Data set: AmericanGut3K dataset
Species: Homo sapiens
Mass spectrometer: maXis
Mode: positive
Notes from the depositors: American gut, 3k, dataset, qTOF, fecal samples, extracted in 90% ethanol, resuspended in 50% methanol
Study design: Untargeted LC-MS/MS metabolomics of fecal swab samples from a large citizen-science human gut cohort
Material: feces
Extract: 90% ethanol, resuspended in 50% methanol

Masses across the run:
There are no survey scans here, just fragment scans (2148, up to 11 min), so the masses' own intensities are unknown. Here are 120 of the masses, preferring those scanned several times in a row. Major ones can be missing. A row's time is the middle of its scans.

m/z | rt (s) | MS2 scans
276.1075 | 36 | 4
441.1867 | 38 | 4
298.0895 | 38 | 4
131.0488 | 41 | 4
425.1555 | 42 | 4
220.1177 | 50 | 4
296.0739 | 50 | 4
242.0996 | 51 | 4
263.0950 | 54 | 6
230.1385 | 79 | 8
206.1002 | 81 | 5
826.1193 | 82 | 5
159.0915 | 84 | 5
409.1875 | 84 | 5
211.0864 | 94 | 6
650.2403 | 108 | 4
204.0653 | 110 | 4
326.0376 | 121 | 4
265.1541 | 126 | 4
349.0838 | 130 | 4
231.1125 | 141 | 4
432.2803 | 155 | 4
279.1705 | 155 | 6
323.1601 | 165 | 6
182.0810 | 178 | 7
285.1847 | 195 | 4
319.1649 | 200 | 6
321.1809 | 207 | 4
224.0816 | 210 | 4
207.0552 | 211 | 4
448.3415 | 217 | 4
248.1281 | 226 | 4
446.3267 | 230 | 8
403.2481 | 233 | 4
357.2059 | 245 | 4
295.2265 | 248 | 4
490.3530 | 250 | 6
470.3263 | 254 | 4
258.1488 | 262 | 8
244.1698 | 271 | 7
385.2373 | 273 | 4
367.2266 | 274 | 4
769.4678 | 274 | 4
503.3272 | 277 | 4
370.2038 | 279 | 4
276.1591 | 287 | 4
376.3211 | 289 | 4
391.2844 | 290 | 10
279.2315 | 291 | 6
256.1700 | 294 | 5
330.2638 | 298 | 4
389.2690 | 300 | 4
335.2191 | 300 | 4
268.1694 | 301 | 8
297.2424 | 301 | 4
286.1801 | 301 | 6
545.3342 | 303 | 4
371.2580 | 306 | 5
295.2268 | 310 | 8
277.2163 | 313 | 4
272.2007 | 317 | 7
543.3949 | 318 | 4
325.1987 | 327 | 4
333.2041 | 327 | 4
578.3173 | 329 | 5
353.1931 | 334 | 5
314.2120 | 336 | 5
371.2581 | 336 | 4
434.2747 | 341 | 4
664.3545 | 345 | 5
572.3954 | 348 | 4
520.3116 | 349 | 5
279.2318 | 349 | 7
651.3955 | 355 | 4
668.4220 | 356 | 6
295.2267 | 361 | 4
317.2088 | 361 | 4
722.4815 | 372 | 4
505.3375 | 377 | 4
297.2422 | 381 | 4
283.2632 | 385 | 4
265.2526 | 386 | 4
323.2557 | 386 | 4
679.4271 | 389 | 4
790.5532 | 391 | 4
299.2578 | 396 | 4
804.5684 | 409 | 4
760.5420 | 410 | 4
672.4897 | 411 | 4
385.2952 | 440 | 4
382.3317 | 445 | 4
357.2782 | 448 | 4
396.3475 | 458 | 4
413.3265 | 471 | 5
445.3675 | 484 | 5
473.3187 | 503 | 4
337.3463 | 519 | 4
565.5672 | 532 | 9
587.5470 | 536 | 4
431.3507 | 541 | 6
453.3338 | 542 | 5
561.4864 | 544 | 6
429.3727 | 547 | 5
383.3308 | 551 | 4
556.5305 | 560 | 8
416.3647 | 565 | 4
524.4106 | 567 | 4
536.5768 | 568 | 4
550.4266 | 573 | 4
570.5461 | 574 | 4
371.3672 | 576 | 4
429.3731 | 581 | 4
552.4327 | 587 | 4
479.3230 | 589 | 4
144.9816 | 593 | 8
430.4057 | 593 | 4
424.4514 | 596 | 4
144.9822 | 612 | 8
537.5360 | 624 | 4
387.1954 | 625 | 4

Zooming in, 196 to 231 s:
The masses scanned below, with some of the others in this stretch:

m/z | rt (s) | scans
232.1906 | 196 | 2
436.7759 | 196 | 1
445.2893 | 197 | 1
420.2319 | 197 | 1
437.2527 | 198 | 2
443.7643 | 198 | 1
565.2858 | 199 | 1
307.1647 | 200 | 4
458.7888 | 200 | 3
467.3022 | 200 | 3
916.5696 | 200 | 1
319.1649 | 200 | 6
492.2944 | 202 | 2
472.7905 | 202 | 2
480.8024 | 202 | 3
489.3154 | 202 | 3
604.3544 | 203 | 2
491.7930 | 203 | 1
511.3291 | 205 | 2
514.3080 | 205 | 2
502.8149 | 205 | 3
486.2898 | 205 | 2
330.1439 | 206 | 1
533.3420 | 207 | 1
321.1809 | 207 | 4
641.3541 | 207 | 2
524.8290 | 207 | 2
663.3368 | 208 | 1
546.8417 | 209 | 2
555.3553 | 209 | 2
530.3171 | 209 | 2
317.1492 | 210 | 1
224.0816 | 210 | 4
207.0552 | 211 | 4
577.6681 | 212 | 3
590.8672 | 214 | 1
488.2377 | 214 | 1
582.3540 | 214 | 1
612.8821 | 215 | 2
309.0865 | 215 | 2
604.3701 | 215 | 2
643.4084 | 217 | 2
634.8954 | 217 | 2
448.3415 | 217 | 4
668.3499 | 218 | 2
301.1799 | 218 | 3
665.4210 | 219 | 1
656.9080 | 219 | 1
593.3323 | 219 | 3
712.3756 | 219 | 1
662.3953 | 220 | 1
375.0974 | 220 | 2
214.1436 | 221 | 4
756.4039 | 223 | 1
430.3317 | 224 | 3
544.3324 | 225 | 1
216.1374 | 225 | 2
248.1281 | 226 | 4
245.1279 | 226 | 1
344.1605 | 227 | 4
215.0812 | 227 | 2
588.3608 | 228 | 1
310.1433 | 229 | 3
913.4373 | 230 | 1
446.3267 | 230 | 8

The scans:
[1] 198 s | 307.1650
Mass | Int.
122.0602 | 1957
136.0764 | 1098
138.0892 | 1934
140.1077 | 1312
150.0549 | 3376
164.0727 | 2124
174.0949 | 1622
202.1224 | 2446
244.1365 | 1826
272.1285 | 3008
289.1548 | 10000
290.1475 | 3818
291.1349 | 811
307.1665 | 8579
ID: Mass differences fit H2O to 289.1548, H2O + NH3 to 272.1285. Small ions: 122.0602 C7H8NO+. Formula: undetermined. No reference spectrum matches.

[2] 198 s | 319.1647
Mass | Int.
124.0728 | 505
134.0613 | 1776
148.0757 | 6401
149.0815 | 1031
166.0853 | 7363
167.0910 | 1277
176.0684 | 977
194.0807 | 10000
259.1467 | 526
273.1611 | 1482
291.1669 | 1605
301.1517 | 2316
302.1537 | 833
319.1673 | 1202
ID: Likely formula C17H22N2O4 ([M+H]+, ion C17H23N2O4+). This scan alone may not settle the call.
Assigned peaks:
319.1673: C17H23N2O4+ (precursor)
194.0807: C10H12NO3+
166.0853: C9H12NO2+
148.0757: C9H10NO+

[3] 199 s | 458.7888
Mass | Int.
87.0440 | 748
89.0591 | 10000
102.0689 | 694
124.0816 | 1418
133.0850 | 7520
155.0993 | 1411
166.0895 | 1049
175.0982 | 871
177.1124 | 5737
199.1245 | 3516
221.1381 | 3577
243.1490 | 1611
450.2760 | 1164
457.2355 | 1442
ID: Small ions: 89.0591 C4H9O2+, 87.0440 C4H7O2+. Possible markers: 89.0591 (polyethylene glycol unit). Formula: undetermined. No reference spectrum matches.

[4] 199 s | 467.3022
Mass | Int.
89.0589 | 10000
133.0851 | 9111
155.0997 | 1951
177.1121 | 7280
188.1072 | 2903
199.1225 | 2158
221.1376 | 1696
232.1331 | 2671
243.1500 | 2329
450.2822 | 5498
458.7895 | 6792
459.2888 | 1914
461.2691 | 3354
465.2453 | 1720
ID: Tentative composition C26H43O7+. This scan alone may not settle the call.

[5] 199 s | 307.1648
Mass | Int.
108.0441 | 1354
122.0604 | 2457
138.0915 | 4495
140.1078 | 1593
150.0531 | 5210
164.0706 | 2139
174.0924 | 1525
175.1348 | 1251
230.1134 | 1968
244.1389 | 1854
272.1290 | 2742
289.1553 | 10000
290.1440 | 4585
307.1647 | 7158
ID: Likely formula C16H22N2O4 ([M+H]+, ion C16H23N2O4+). This scan alone may not settle the call.
Assigned peaks:
307.1647: C16H23N2O4+ (precursor)
289.1553: C16H21N2O3+ loss of H2O
175.1348: C12H17N+•
164.0706: C9H10NO2+
138.0915: C8H12NO+
122.0604: C7H8NO+
108.0441: C6H6NO+

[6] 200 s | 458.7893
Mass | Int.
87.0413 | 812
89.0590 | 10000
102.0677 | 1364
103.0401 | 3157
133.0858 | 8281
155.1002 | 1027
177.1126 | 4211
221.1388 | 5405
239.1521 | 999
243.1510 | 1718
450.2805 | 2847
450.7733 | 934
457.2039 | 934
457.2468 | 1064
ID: Small ions: 133.0858 C6H13O3+, 89.0590 C4H9O2+. Possible markers: 133.0858 (polyethylene glycol unit), 89.0590 (polyethylene glycol unit). Formula: undetermined. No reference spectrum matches.

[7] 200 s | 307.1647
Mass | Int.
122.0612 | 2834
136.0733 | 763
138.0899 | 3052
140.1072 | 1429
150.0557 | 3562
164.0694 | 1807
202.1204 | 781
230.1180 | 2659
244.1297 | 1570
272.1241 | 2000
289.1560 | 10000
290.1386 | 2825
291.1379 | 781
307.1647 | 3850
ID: The ion is C16H23N2O4+. This scan alone may not settle the call.

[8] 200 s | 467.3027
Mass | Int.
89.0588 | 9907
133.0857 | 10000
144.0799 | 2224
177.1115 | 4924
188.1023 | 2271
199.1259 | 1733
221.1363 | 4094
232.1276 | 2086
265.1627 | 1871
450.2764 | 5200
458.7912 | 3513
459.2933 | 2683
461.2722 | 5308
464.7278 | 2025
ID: Mass differences fit NH3 to 450.2764. Small ions: 144.0799 C10H10N+, 133.0857 C6H13O3+. Possible markers: 133.0857 (polyethylene glycol unit). Formula: undetermined. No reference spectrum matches.

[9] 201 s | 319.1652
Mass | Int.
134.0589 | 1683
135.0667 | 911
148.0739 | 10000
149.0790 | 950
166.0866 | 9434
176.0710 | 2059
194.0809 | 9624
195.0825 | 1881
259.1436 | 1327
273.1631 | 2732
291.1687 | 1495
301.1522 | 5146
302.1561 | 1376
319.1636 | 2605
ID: Likely formula C17H22N2O4 ([M+H]+, ion C17H23N2O4+). This scan alone may not settle the call.
Assigned peaks:
319.1636: C17H23N2O4+ (precursor)
291.1687: C16H23N2O3+ loss of CO
259.1436: C15H19N2O2+ loss of C2H4O2
194.0809: C10H12NO3+
176.0710: C10H10NO2+
166.0866: C9H12NO2+
134.0589: C8H8NO+

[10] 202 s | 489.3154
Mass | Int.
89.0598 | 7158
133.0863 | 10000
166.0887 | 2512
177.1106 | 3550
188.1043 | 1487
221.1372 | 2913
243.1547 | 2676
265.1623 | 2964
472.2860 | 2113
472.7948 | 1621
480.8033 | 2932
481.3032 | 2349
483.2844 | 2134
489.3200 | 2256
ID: Small ions: 133.0863 C6H13O3+, 89.0598 C4H9O2+. Possible markers: 133.0863 (polyethylene glycol unit), 89.0598 (polyethylene glycol unit). Formula: undetermined. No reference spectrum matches.

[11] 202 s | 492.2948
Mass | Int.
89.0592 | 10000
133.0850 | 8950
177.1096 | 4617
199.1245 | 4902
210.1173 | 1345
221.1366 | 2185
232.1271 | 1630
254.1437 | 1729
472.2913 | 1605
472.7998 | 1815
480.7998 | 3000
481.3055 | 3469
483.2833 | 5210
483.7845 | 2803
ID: Small ions: 89.0592 C4H9O2+. Possible markers: 89.0592 (polyethylene glycol unit). Formula: undetermined. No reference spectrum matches.

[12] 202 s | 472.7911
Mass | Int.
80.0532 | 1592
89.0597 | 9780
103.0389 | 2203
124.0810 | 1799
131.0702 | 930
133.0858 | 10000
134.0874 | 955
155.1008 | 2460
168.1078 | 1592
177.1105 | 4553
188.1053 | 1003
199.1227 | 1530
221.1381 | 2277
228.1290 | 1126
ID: Small ions: 133.0858 C6H13O3+, 131.0702 C6H11O3+, 103.0389 C4H7O3+, 89.0597 C4H9O2+. Possible markers: 133.0858 (polyethylene glycol unit), 89.0597 (polyethylene glycol unit). Formula: undetermined. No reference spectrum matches.

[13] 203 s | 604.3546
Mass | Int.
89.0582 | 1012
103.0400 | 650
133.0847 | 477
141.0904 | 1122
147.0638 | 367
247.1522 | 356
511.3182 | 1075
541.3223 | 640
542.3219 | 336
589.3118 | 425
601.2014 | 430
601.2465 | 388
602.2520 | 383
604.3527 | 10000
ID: Tentative composition C26H54NO14+. This scan alone may not settle the call.

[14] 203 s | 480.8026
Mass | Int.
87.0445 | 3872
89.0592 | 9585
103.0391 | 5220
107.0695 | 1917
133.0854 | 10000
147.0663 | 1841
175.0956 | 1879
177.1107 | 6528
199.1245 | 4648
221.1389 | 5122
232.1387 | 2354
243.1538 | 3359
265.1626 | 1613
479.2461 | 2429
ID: Small ions: 147.0663 C7H7N4+, 133.0854 C6H13O3+, 107.0695 C4H11O3+, 103.0391 C4H7O3+, 89.0592 C4H9O2+, 87.0445 C4H7O2+. Possible markers: 133.0854 (polyethylene glycol unit), 89.0592 (polyethylene glycol unit). Formula: undetermined. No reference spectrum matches.

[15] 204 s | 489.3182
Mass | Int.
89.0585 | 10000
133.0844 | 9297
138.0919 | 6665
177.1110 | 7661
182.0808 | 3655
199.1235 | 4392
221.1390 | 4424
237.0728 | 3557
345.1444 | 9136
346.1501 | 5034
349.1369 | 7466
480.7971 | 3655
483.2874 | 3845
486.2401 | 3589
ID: Formula: undetermined. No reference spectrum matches.

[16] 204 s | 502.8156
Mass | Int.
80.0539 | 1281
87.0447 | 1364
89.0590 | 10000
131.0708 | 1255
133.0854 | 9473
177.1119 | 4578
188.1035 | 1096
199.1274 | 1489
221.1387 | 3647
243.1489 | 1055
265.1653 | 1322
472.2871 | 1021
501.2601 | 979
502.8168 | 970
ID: Small ions: 133.0854 C6H13O3+, 89.0590 C4H9O2+. Possible markers: 133.0854 (polyethylene glycol unit), 89.0590 (polyethylene glycol unit). Formula: undetermined. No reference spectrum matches.

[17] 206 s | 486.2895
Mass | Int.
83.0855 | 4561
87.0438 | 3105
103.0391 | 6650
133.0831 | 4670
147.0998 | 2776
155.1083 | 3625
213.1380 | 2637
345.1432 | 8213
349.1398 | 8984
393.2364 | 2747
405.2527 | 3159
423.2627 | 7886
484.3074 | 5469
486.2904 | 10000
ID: Small ions: 103.0391 C4H7O3+, 87.0438 C4H7O2+, 83.0855 C6H11+. Formula: undetermined. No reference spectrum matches.

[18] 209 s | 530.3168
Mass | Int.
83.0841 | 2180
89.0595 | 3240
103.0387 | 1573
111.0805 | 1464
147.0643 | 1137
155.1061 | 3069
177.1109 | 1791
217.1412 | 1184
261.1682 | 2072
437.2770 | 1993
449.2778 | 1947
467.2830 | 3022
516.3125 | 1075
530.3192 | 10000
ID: Small ions: 155.1061 C9H15O2+, 111.0805 C7H11O+, 103.0387 C4H7O3+, 89.0595 C4H9O2+. Possible markers: 89.0595 (polyethylene glycol unit). Formula: undetermined. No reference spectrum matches.

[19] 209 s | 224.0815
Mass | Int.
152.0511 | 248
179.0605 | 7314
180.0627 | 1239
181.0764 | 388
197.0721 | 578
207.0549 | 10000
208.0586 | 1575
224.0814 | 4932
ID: C13H9N3O, seen as [M+H]+. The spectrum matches phenazine-1-carboxamide, NC(=O)c1cccc2nc3ccccc3nc12 (MSI level 2). Regioisomers cannot be ruled out by MS2.
Assigned peaks:
224.0814: C13H10N3O+ (precursor)
207.0549: C13H7N2O+ loss of NH3
179.0605: C12H7N2+ loss of CH3NO

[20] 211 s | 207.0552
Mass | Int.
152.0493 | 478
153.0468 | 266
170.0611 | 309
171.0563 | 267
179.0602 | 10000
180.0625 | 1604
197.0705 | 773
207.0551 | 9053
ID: Appears at about the same time as scan 19, and the two masses fit one molecule, C13H9N3O, as [M+H]+ there and [M+H-NH3]+ here. So this ion is probably C13H7N2O+.
Assigned peaks:
207.0551: C13H7N2O+ (precursor)
179.0602: C12H7N2+ loss of CO
152.0493: C11H6N+ loss of C2HNO

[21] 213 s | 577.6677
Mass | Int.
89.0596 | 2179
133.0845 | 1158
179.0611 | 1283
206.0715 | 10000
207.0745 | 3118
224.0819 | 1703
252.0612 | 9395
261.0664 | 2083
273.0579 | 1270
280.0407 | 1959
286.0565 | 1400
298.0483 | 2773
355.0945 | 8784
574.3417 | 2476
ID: Small ions: 89.0596 C4H9O2+. Possible markers: 89.0596 (polyethylene glycol unit). Formula: undetermined. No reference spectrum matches.

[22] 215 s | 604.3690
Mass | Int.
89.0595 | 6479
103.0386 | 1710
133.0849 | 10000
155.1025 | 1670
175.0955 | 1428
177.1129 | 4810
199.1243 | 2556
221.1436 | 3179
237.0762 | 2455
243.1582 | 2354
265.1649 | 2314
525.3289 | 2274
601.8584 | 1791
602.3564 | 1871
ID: The ion is C30H54NO11+.
Assigned peaks:
525.3289: C28H47NO8+•
265.1649: C12H25O6+
243.1582: C13H23O4+
237.0762: C12H13O5+
175.0955: C8H15O4+
133.0849: C6H13O3+
103.0386: C4H7O3+
89.0595: C4H9O2+

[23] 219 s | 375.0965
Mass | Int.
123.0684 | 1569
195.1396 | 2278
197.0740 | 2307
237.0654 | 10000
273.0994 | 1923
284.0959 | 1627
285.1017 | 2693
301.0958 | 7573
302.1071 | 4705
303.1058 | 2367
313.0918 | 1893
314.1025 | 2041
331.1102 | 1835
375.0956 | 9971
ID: Mass differences fit C2H2O3 to 301.0958. Formula: undetermined. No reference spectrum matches.

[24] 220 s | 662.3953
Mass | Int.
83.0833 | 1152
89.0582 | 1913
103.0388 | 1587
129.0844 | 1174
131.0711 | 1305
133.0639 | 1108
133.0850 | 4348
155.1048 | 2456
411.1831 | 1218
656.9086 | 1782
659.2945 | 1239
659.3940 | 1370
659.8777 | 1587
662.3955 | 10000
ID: Small ions: 103.0388 C4H7O3+. Formula: undetermined. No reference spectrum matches.

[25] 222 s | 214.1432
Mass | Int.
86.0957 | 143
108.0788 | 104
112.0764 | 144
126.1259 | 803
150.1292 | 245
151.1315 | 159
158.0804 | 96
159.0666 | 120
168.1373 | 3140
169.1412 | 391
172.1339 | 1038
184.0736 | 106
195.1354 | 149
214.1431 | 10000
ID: The ion is C11H20NO3+. This scan alone may not settle the call.
Assigned peaks:
214.1431: C11H20NO3+ (precursor)
168.1373: C10H18NO+ loss of CH2O2
112.0764: C6H10NO+
86.0957: C5H12N+

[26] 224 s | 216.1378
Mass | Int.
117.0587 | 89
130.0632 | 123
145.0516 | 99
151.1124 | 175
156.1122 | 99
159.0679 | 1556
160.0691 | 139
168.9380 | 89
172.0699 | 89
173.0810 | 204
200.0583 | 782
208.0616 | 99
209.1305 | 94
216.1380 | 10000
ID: Likely formula C14H17NO ([M+H]+, ion C14H18NO+). Class: Quinolines and derivatives.
Ranked candidates for C14H17NO [M+H]+:
Pseudane V, CCCCCc1cc(=O)c2ccccc2[nH]1, p=34%
2-isopentylquinoline-4-one, CC(C)CCc1cc(=O)c2ccccc2[nH]1, p=4%
none of these, p=62%
Assigned peaks:
216.1380: C14H18NO+ (precursor)
159.0679: C10H9NO+•
151.1124: C10H15O+ loss of C4H3N

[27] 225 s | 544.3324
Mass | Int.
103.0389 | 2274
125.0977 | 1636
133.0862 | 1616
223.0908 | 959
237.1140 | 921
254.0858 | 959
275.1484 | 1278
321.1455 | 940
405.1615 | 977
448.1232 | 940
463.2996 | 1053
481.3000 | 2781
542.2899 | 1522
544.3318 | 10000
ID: The ion is C24H50NO12+. This scan alone may not settle the call.

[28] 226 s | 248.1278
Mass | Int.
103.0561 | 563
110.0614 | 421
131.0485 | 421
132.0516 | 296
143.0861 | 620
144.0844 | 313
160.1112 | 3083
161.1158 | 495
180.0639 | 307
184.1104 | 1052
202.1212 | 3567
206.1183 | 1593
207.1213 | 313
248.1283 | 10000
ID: Likely formula C14H17NO3 ([M+H]+, ion C14H18NO3+). This scan alone may not settle the call.
Assigned peaks:
248.1283: C14H18NO3+ (precursor)
202.1212: C13H16NO+ loss of CH2O2
160.1112: C11H14N+ loss of C3H4O3
143.0861: C11H11+
131.0485: C9H7O+

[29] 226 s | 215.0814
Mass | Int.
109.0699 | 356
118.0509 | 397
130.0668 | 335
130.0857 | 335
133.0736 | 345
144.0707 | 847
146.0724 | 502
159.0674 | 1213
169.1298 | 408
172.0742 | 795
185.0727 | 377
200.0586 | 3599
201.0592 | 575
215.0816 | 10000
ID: Tentative composition C12H11N2O2+.

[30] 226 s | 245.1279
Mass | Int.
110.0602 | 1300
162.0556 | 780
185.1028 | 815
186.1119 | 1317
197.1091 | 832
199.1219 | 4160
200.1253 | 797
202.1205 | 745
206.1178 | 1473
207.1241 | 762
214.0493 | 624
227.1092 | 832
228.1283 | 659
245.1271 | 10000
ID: Likely formula C14H16N2O2 ([M+H]+, ion C14H17N2O2+).

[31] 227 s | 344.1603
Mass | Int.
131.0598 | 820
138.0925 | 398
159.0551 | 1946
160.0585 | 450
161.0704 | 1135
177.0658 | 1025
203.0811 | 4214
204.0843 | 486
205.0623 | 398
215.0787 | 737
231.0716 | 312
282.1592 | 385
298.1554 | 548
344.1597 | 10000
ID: Tentative composition C18H22N3O4+.
Assigned peaks:
344.1597: C18H22N3O4+ (precursor)
298.1554: C17H20N3O2+ loss of CH2O2
282.1592: C17H20N3O+ loss of CH2O3
203.0811: C11H11N2O2+
177.0658: C9H9N2O2+
161.0704: C9H9N2O+
159.0551: C9H7N2O+
131.0598: C8H7N2+

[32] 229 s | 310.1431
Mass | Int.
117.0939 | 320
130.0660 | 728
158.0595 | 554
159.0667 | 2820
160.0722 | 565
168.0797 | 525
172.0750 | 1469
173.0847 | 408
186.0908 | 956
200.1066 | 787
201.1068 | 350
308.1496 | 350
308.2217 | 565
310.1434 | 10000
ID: The ion is C19H20NO3+.
Ranked candidates for C19H19NO3 [M+H]+:
O=c1cc(CCCCc2ccc(O)c(O)c2)[nH]c2ccccc12 (in silico), p=10%
none of these, p=90%
Assigned peaks:
310.1434: C19H20NO3+ (precursor)
200.1066: C13H14NO+
186.0908: C12H12NO+
172.0750: C11H10NO+
168.0797: C12H10N+
159.0667: C10H9NO+•
158.0595: C10H8NO+

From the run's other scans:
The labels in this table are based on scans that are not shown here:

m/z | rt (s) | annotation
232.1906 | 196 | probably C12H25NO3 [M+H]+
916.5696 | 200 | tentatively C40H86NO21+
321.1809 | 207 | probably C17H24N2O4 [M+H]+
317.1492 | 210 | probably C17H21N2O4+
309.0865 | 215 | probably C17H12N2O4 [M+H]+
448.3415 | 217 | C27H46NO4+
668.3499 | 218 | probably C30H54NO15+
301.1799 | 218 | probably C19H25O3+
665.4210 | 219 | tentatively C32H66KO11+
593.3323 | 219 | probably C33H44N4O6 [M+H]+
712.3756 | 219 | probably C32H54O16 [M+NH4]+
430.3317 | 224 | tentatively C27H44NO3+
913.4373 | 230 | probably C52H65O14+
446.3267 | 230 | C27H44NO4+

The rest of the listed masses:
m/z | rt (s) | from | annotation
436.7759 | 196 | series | likely an ethoxylated polymer, in a series with steps of C2H4O
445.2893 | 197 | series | likely an ethoxylated polymer, in a series with steps of C2H4O
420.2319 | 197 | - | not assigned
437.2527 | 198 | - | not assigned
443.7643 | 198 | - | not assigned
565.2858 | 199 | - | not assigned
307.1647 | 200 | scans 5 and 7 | probably C16H22N2O4 [M+H]+
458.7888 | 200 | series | likely an ethoxylated polymer, in a series with steps of C2H4O
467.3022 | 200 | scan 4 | tentatively C26H43O7+, in a PEG-type series, so probably a contaminant
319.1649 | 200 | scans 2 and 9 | probably C17H22N2O4 [M+H]+
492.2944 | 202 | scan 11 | not assigned
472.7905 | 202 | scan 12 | not assigned
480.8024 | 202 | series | likely an ethoxylated polymer, in a series with steps of C2H4O
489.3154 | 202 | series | likely an ethoxylated polymer, in a series with steps of C2H4O
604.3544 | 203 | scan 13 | tentatively C26H54NO14+
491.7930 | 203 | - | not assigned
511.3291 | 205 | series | likely an ethoxylated polymer, in a series with steps of C2H4O
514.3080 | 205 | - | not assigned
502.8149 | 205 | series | likely an ethoxylated polymer, in a series with steps of C2H4O
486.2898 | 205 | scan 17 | not assigned
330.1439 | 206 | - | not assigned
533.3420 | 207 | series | likely an ethoxylated polymer, in a series with steps of C2H4O
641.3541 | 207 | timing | probably [2M+H]+ of the molecule that gives 321.1809 (C17H24N2O4)
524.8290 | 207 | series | likely an ethoxylated polymer, in a series with steps of C2H4O
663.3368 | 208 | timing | probably [2M+Na]+ of the molecule that gives 321.1809 (C17H24N2O4)
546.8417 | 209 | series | likely an ethoxylated polymer, in a series with steps of C2H4O
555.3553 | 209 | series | likely an ethoxylated polymer, in a series with steps of C2H4O
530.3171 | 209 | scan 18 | not assigned
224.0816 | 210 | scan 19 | putatively phenazine-1-carboxamide, C13H9N3O [M+H]+
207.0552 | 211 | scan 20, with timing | probably [M+H-NH3]+ of the molecule that gives 224.0816 (putatively phenazine-1-carboxamide)
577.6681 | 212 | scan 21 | not assigned
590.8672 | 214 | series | likely an ethoxylated polymer, in a series with steps of C2H4O
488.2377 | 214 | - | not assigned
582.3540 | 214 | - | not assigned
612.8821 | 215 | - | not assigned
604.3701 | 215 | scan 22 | C30H54NO11+
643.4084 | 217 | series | likely an ethoxylated polymer, in a series with steps of C2H4O
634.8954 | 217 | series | likely an ethoxylated polymer, in a series with steps of C2H4O
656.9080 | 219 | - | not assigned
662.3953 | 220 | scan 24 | not assigned
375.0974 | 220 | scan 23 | not assigned
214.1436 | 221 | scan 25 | probably C11H20NO3+
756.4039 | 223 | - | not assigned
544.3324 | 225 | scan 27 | probably C24H50NO12+
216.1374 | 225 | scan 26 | probably C14H17NO [M+H]+
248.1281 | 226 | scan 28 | probably C14H17NO3 [M+H]+
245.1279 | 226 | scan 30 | probably C14H16N2O2 [M+H]+
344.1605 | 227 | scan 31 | tentatively C18H22N3O4+
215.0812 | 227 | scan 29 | tentatively C12H11N2O2+
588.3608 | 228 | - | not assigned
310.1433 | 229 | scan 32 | C19H20NO3+

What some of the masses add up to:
- At 207 s, 3 masses probably come from one molecule, C17H24N2O4: 321.1809 [M+H]+, 641.3541 [2M+H]+ and 663.3368 [2M+Na]+.
- At 210 s, 2 masses probably come from one molecule, putatively phenazine-1-carboxamide (C13H9N3O): 224.0816 [M+H]+ and 207.0552 [M+H-NH3]+.